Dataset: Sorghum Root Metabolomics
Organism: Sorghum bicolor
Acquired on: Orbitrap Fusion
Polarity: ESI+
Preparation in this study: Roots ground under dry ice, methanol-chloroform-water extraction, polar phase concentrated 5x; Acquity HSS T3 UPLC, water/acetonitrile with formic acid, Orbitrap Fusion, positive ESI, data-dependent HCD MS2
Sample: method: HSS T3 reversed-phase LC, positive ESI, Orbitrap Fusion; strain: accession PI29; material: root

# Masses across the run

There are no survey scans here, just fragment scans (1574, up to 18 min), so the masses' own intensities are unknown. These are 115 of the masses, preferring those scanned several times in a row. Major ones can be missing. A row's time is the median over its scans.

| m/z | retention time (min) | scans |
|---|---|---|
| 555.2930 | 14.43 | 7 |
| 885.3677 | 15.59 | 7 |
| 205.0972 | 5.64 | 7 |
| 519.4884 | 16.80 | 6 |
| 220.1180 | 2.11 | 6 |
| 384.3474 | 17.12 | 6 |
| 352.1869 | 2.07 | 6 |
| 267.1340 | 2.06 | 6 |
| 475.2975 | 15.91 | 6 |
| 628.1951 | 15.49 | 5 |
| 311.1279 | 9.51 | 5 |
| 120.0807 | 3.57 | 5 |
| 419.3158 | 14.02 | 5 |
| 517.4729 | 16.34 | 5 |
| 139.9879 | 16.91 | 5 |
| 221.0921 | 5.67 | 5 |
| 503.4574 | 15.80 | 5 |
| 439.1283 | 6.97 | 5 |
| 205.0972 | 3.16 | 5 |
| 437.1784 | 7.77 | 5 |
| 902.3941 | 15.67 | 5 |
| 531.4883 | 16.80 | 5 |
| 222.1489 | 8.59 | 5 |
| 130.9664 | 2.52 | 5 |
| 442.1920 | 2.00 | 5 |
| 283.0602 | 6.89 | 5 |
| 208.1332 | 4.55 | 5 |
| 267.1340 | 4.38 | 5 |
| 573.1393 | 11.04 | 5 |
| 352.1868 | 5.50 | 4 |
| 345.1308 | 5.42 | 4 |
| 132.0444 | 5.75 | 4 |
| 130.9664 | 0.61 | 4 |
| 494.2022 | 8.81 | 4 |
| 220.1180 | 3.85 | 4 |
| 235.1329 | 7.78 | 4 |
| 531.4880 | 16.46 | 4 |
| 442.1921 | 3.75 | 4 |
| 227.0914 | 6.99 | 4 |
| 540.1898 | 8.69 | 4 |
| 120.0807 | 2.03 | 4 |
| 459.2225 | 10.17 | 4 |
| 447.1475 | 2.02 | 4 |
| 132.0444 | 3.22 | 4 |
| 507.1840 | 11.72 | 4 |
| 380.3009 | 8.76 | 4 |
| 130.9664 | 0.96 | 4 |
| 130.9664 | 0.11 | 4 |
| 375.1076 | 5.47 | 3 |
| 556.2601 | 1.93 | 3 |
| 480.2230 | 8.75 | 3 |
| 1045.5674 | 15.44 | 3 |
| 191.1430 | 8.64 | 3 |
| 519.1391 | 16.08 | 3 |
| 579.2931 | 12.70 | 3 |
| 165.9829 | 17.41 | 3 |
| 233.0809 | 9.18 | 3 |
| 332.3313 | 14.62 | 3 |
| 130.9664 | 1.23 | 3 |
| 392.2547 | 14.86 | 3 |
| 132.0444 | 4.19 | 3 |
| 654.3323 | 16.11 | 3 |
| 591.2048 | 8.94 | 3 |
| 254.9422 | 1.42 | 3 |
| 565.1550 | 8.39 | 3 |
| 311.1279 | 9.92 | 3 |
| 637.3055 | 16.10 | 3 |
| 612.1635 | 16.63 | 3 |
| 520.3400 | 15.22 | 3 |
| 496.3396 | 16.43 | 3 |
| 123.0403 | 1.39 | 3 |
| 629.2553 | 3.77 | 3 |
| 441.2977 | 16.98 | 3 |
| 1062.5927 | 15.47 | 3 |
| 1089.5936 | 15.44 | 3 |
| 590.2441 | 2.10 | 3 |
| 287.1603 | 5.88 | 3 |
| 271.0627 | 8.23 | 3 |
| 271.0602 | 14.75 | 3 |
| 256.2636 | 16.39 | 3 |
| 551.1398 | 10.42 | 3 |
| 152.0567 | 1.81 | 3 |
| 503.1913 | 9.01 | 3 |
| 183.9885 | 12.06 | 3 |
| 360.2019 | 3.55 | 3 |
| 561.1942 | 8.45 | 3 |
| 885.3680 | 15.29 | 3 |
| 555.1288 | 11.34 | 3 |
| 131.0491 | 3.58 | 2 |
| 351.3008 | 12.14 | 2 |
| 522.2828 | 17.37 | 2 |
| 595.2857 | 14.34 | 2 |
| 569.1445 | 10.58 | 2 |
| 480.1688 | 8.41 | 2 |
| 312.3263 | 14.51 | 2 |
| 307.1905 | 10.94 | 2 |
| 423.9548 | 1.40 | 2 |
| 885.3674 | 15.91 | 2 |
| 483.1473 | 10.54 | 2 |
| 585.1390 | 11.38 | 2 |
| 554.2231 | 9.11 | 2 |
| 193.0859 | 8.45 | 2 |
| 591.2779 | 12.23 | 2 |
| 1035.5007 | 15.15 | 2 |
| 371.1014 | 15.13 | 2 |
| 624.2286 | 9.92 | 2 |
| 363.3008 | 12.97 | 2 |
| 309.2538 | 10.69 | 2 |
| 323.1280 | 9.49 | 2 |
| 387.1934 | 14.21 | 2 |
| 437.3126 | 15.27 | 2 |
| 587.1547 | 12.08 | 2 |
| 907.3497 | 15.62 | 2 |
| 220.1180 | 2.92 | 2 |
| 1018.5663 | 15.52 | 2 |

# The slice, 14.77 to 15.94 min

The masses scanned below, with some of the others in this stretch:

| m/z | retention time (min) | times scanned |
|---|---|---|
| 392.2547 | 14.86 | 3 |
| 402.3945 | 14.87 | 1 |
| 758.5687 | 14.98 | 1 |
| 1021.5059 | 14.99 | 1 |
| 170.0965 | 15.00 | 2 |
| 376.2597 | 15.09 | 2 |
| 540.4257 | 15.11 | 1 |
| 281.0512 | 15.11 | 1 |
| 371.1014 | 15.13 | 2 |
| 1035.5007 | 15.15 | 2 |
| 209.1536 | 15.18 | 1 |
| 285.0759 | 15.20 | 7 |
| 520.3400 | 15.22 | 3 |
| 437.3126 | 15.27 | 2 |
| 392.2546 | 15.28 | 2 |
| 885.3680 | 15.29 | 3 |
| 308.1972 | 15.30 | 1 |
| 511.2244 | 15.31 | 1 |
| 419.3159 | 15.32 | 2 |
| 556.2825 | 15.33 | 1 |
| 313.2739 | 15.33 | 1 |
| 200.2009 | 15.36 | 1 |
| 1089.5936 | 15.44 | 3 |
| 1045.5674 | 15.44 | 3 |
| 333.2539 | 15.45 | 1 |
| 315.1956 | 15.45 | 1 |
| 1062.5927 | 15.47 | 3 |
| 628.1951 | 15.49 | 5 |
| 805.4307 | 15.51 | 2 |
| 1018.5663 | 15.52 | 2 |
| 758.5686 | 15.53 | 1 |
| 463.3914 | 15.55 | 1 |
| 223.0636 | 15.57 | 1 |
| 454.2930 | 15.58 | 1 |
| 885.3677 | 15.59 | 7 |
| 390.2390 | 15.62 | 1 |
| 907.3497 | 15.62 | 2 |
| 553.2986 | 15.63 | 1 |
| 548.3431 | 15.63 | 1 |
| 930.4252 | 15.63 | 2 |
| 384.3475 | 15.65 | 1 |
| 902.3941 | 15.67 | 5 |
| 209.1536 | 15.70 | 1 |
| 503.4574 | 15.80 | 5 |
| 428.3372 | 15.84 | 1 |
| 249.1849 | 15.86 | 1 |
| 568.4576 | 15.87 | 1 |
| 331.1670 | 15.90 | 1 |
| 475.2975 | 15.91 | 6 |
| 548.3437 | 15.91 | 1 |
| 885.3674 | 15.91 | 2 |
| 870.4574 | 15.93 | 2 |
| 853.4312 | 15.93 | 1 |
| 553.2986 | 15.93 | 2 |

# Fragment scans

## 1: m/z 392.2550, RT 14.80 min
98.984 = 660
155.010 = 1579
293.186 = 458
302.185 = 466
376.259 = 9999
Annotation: Tentative formulas, best first: C21H34N3O4+, score 0.12.

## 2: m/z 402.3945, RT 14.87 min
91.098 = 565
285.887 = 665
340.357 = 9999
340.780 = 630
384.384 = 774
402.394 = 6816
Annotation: Ion C24H52NO3+, likely [M+H]+ of C24H51NO3; structure open. Class: Organonitrogen compounds.
Assigned peaks:
- 340.357 C22H46NO+
- 402.394 C24H52NO3+ precursor
Possible structures (probability):
- tris(2-hydroxyethyl)-octadecylazanium, CCCCCCCCCCCCCCCCCC[N+](CCO)(CCO)CCO as [M]+ (0.07)
- 2-[2-(2-hydroxyethoxy)ethyl-octadecylamino]ethanol, CCCCCCCCCCCCCCCCCCN(CCO)CCOCCO as [M+H]+ (0.06)
- CCCCCCCCCCCCCCCCCC[N+](CO)(CCO)CCCO as [M]+ (0.03)
- not listed (0.84)

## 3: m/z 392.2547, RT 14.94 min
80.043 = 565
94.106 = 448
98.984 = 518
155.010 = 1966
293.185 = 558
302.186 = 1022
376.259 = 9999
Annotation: Tentative formulas, best first: C21H34N3O4+, score 0.32.

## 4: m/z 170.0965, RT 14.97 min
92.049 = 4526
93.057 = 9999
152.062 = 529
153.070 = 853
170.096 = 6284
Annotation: The ion is C12H12N+. Class: Benzene and substituted derivatives.
Assigned peaks:
- 92.049 C6H6N+
- 93.057 C6H7N+•
- 153.070 C12H9+
- 170.096 C12H12N+ precursor

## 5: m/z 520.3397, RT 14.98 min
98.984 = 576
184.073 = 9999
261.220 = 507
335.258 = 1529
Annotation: Probably LPC 18:2, C26H50NO7P, as [M+H]+.
Assigned peaks:
- 98.984 H4O4P+
- 184.073 C5H15NO4P+
- 261.220 C18H29O+

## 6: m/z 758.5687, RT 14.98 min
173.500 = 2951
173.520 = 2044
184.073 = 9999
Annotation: Ion C42H81NO8P+, likely [M+H]+ of C42H80NO8P; structure open. Class: Glycerophospholipids.
Assigned peaks:
- 184.073 C5H15NO4P+

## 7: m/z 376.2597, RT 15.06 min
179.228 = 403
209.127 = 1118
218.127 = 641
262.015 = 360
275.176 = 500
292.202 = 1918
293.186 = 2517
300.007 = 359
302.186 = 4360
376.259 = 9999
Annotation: Likely CC(C)(C)C(=O)Nc1cc(NC(=O)C(C)(C)C)cc(NC(=O)C(C)(C)C)c1 (C21H33N3O3, [M+H]+).
Assigned peaks:
- 209.127 C11H17N2O2+
- 218.127 C12H16N3O+
- 292.202 C18H28O3+•
- 293.186 C16H25N2O3+
- 302.186 C17H24N3O2+
- 376.259 C21H34N3O3+ precursor
Possible structures for C21H33N3O3 [M+H]+ (probability):
- CC(C)(C)C(=O)Nc1cc(NC(=O)C(C)(C)C)cc(NC(=O)C(C)(C)C)c1 (0.74)
- not listed (0.26)

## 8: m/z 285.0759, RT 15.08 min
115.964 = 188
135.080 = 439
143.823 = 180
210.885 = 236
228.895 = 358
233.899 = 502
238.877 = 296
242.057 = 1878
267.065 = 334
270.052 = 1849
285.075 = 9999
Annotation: [M+H]+ of C16H12O5; a weak lead is Acacetin, COc1ccc(-c2cc(=O)c3c(O)cc(O)cc3o2)cc1 or something close to it.
Assigned peaks:
- 242.057 C14H10O4+•
- 267.065 C16H11O4+
- 270.052 C15H10O5+•
- 285.075 C16H13O5+ precursor
Possible structures for C16H12O5 [M+H]+ (probability):
- Acacetin, COc1ccc(-c2cc(=O)c3c(O)cc(O)cc3o2)cc1 (0.21)
- Genkwanin, COc1cc(O)c2c(=O)cc(-c3ccc(O)cc3)oc2c1 (0.08)
- not listed (0.71)

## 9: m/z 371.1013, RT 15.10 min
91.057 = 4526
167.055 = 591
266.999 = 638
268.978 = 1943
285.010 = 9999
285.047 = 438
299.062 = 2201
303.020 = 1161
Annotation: Likely siloxane background ion.

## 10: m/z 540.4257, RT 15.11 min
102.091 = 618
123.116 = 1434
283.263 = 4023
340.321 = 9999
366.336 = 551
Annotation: The ion is C31H58NO6+. Class: Fatty Acyls.
Assigned peaks:
- 102.091 C5H12NO+
- 123.116 C9H15+
- 283.263 C18H35O2+
- 340.321 C21H42NO2+
- 366.336 C23H44NO2+

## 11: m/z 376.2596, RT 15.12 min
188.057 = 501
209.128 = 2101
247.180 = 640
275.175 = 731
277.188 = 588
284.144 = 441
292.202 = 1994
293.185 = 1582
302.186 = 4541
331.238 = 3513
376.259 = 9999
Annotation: Likely CC(C)(C)C(=O)Nc1cc(NC(=O)C(C)(C)C)cc(NC(=O)C(C)(C)C)c1 (C21H33N3O3, [M+H]+). A better scan would help confirm this.
Assigned peaks:
- 188.057 C10H8N2O2+•
- 209.128 C11H17N2O2+
- 247.180 C15H23N2O+
- 275.175 C16H23N2O2+ (*c1cc(NC(=O)C(C)(C)C)cc(NC(=O)C(C)(C)C)c1)
- 292.202 C16H26N3O2+ (*Nc1cc(NC(=O)C(C)(C)C)cc(NC(=O)C(C)(C)C)c1)
- 293.185 C16H25N2O3+
- 302.186 C19H26O3+•
- 331.238 C20H31N2O2+
- 376.259 C21H34N3O3+ precursor
Possible structures for C21H33N3O3 [M+H]+ (probability):
- CC(C)(C)C(=O)Nc1cc(NC(=O)C(C)(C)C)cc(NC(=O)C(C)(C)C)c1 (0.72)
- not listed (0.28)

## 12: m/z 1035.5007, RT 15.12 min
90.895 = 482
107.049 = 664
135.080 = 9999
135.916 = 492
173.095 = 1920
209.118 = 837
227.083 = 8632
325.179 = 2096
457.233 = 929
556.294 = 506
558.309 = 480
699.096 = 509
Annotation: Low-mass fragments fit 135.080 C9H11O+, 107.049 C7H7O+.

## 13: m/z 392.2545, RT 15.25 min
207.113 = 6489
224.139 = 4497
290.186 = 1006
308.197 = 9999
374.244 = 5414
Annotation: Ion C21H34N3O4+, likely [M+H]+ of C21H33N3O4; structure open.
Assigned peaks:
- 207.113 C11H15N2O2+
- 224.139 C11H18N3O2+
- 290.186 C16H24N3O2+
- 308.197 C18H28O4+•
Possible structures for C21H33N3O4 [M+H]+ (probability):
- CC(C)(C)C(=O)Nc1cc(NC(=O)C(C)(C)C)c(O)c(NC(=O)C(C)(C)C)c1 (in silico) (0.04)
- CC(C)CC(=O)Nc1cc(NC(=O)CC(C)C)c(O)c(NC(=O)CC(C)C)c1 (in silico) (0.04)
- CCCCC(=O)Nc1cc(NC(=O)CCCC)c(O)c(NC(=O)CCCC)c1 (in silico) (0.03)
- not listed (0.89)

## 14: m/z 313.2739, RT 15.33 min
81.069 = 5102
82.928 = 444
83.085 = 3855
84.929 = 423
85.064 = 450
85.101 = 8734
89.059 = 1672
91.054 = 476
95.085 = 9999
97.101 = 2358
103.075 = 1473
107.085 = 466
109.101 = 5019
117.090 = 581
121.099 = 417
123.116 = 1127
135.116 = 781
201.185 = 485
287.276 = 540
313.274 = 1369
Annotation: The ion is C19H37O3+. Class: Glycerolipids.
Assigned peaks:
- 81.069 C6H9+
- 83.085 C6H11+
- 85.064 C5H9O+
- 85.101 C6H13+
- 91.054 C7H7+
- 95.085 C7H11+
- 97.101 C7H13+
- 103.075 C5H11O2+
- 107.085 C8H11+
- 109.101 C8H13+
- 117.090 C6H13O2+
- 123.116 C9H15+
- 135.116 C10H15+
- 313.274 C19H37O3+ precursor

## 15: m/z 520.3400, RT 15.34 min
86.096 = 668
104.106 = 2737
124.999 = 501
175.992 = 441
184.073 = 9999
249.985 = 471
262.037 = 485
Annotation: lysophosphatidylcholine; LPC 18:2; C26H50NO7P; [M+H]+. Double-bond position and branching are not determined.
Assigned peaks:
- 86.096 C5H12N+
- 104.106 C5H14NO+
- 124.999 C2H6O4P+
- 184.073 C5H15NO4P+

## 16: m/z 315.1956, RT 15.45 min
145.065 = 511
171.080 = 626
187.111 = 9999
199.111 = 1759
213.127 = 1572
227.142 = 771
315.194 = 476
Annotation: Putatively 1,4a-dimethyl-9-oxo-7-propan-2-yl-3,4,10,10a-tetrahydro-2H-phenanthrene-1-carboxylic acid (C20H26O3, [M+H]+): CC(C)c1ccc2c(c1)C(=O)CC1C(C)(C(=O)O)CCCC21C Regioisomers cannot be ruled out by MS2.
Assigned peaks:
- 145.065 C10H9O+
- 171.080 C12H11O+
- 187.111 C13H15O+
- 199.111 C14H15O+
- 213.127 C15H17O+
- 227.142 C16H19O+
- 315.194 C20H27O3+ precursor

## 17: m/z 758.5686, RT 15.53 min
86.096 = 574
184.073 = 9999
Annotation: [M+H]+ of PC 34:2, C42H80NO8P (rule-based lipid annotation). Sum composition; the individual chains are not resolved.
Assigned peaks:
- 86.096 C5H12N+
- 184.073 C5H15NO4P+

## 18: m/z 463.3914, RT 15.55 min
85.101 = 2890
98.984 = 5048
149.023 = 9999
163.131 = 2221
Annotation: Tentative composition C26H56O4P+.

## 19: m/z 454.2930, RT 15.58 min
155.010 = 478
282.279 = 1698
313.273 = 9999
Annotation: Level 3: LPE 16:0 | C21H44NO7P | [M+H]+. Branching and the place of the chain on the backbone are not determined.
Assigned peaks:
- 155.010 C3H8O5P+
- 282.279 C18H36NO+
- 313.273 C19H37O3+

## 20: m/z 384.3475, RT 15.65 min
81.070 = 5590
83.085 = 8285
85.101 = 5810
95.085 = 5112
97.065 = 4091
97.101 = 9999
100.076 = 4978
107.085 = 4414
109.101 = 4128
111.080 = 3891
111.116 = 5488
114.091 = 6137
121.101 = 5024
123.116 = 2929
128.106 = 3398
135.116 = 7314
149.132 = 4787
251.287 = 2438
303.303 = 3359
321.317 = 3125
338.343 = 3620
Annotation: Ion C23H46NO3+, likely [M+H]+ of C23H45NO3; structure open. Class: Fatty Acyls.
Assigned peaks:
- 81.070 C6H9+
- 83.085 C6H11+
- 85.101 C6H13+
- 95.085 C7H11+
- 97.065 C6H9O+
- 97.101 C7H13+
- 100.076 C5H10NO+
- 107.085 C8H11+
- 109.101 C8H13+
- 111.080 C7H11O+
- 111.116 C8H15+
- 114.091 C6H12NO+
- 121.101 C9H13+
- 123.116 C9H15+
- 128.106 C7H14NO+
- 135.116 C10H15+
- 149.132 C11H17+
- 303.303 C22H39+
Possible structures for C23H45NO3 [M+H]+ (probability):
- 23-amino-23-oxotricosanoic acid, NC(=O)CCCCCCCCCCCCCCCCCCCCCC(=O)O (0.13)
- not listed (0.87)

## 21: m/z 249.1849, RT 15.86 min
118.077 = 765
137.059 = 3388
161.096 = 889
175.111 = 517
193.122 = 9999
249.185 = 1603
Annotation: The ion is C16H25O2+.
Assigned peaks:
- 137.059 C8H9O2+
- 161.096 C11H13O+
- 175.111 C12H15O+
- 193.122 C12H17O2+
- 249.185 C16H25O2+ precursor

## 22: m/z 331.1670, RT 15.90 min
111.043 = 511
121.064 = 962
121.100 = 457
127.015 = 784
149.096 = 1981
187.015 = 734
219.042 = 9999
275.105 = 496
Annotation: Ion C16H28O5P+, likely [M+H]+ of C16H27O5P; structure open. Class: Organic phosphoric acids and derivatives.
Assigned peaks:
- 111.043 C6H7O2+
- 121.064 C8H9O+
- 121.100 C9H13+
- 127.015 C2H8O4P+
- 149.096 C10H13O+
- 187.015 C7H8O4P+
- 219.042 C8H12O5P+
Possible structures for C16H27O5P [M+H]+ (probability):
- (3,5-ditert-butyl-4-hydroxyphenyl) dimethyl phosphate, COP(=O)(OC)Oc1cc(C(C)(C)C)c(O)c(C(C)(C)C)c1 (0.50)
- not listed (0.50)

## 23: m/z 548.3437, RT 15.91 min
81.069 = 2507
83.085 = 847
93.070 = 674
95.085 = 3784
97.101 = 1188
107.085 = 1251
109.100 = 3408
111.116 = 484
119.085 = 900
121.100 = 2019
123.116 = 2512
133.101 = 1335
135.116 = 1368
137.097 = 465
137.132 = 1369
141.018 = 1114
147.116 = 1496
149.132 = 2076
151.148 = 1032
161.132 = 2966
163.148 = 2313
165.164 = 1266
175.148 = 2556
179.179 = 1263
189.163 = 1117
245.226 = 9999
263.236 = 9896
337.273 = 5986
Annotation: Ion C27H50NO10+, likely [M+NH4]+ of C27H46O10; structure open.
Assigned peaks:
- 81.069 C6H9+
- 83.085 C6H11+
- 93.070 C7H9+
- 95.085 C7H11+
- 97.101 C7H13+
- 107.085 C8H11+
- 109.100 C8H13+
- 111.116 C8H15+
- 119.085 C9H11+
- 121.100 C9H13+
- 123.116 C9H15+
- 133.101 C10H13+
- 135.116 C10H15+
- 137.132 C10H17+
- 141.018 C6H5O4+
- 147.116 C11H15+
- 149.132 C11H17+
- 151.148 C11H19+
- 161.132 C12H17+
- 163.148 C12H19+
- 165.164 C12H21+
- 175.148 C13H19+
- 179.179 C13H23+
- 189.163 C14H21+
- 245.226 C18H29+
- 263.236 C18H31O+
- 337.273 C21H37O3+

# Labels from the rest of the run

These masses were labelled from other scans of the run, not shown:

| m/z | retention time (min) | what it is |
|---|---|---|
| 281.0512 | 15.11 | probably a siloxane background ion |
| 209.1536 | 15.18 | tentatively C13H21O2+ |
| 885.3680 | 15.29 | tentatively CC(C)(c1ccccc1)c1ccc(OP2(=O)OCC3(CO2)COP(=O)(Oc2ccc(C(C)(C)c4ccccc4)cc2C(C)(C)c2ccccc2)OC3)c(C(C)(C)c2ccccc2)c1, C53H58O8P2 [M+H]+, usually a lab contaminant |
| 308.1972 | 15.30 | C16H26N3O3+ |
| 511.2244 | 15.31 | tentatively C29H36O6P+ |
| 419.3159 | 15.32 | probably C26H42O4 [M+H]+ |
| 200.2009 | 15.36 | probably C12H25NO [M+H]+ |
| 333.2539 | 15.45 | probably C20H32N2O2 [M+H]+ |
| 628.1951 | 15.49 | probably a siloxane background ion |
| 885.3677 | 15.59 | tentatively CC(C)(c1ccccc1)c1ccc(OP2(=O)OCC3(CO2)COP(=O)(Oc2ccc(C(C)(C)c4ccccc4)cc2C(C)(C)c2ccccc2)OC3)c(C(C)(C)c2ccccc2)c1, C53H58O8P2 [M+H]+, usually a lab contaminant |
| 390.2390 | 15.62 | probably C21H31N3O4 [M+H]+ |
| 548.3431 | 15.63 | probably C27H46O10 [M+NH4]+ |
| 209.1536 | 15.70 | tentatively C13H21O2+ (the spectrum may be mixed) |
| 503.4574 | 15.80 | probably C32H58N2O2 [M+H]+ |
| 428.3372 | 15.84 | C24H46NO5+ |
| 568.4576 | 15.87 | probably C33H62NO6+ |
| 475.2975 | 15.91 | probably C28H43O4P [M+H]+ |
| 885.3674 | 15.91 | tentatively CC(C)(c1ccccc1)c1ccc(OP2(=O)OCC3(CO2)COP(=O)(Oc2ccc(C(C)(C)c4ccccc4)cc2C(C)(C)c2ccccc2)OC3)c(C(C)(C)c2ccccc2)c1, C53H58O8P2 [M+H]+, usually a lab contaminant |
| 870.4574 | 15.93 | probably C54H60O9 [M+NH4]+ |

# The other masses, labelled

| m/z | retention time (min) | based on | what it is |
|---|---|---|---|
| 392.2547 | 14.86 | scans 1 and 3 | unassigned |
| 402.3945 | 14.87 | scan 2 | probably C24H51NO3 [M+H]+ |
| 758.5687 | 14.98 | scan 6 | probably C42H80NO8P [M+H]+ |
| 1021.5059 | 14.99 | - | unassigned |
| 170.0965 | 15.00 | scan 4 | C12H12N+ |
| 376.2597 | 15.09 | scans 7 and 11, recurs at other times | likely CC(C)(C)C(=O)Nc1cc(NC(=O)C(C)(C)C)cc(NC(=O)C(C)(C)C)c1, C21H33N3O3 [M+H]+, usually a lab contaminant (perhaps background, or a peak's tail) |
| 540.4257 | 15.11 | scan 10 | C31H58NO6+ |
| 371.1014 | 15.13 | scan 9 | probably a siloxane background ion |
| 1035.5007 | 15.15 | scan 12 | unassigned |
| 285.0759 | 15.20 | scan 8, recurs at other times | tentatively Acacetin or an isomer, C16H12O5 [M+H]+ (perhaps background, or a peak's tail) |
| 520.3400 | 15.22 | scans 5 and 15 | likely LPC 18:2, C26H50NO7P [M+H]+ |
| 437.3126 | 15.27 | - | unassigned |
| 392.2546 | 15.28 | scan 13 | probably C21H33N3O4 [M+H]+ |
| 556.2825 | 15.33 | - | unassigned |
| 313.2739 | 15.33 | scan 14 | C19H37O3+ |
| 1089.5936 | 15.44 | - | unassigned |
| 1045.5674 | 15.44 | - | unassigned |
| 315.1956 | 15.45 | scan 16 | putatively 1,4a-dimethyl-9-oxo-7-propan-2-yl-3,4,10,10a-tetrahydro-2H-phenanthrene-1-carboxylic acid, C20H26O3 [M+H]+ |
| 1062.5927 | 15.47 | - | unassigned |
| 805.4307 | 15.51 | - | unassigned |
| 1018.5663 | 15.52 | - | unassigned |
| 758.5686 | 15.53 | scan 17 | PC 34:2, C42H80NO8P [M+H]+ |
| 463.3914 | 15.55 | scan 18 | tentatively C26H56O4P+ |
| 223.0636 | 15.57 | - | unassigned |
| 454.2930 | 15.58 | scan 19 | LPE 16:0, C21H44NO7P [M+H]+ |
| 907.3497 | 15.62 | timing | probably [M+Na]+ of the molecule that gives 885.3677 (C53H58O8P2), usually a lab contaminant |
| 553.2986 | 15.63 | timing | probably [M+Na]+ of the molecule that gives 548.3431 (C27H46O10) |
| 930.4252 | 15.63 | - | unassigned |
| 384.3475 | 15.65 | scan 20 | probably C23H45NO3 [M+H]+ |
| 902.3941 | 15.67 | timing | probably [M+NH4]+ of the molecule that gives 885.3677 (C53H58O8P2), usually a lab contaminant |
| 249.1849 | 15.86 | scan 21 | C16H25O2+ |
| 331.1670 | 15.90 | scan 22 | probably C16H27O5P [M+H]+ |
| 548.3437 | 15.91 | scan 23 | probably C27H46O10 [M+NH4]+ |
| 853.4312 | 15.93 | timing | probably [M+H]+ of the molecule that gives 870.4574 (C54H60O9) |
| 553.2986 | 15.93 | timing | probably [M+Na]+ of the molecule that gives 548.3437 (C27H46O10) |

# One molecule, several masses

- At 15.59 min, 3 masses probably come from one molecule, tentatively CC(C)(c1ccccc1)c1ccc(OP2(=O)OCC3(CO2)COP(=O)(Oc2ccc(C(C)(C)c4ccccc4)cc2C(C)(C)c2ccccc2)OC3)c(C(C)(C)c2ccccc2)c1 (C53H58O8P2), usually a lab contaminant: 885.3677 [M+H]+, 907.3497 [M+Na]+ and 902.3941 [M+NH4]+.
- At 15.63 min, 2 masses probably come from one molecule, C27H46O10: 548.3431 [M+NH4]+ and 553.2986 [M+Na]+.
- At 15.91 min, 2 masses probably come from one molecule, C27H46O10: 548.3437 [M+NH4]+ and 553.2986 [M+Na]+.
- At 15.93 min, 2 masses probably come from one molecule, C54H60O9: 870.4574 [M+NH4]+ and 853.4312 [M+H]+.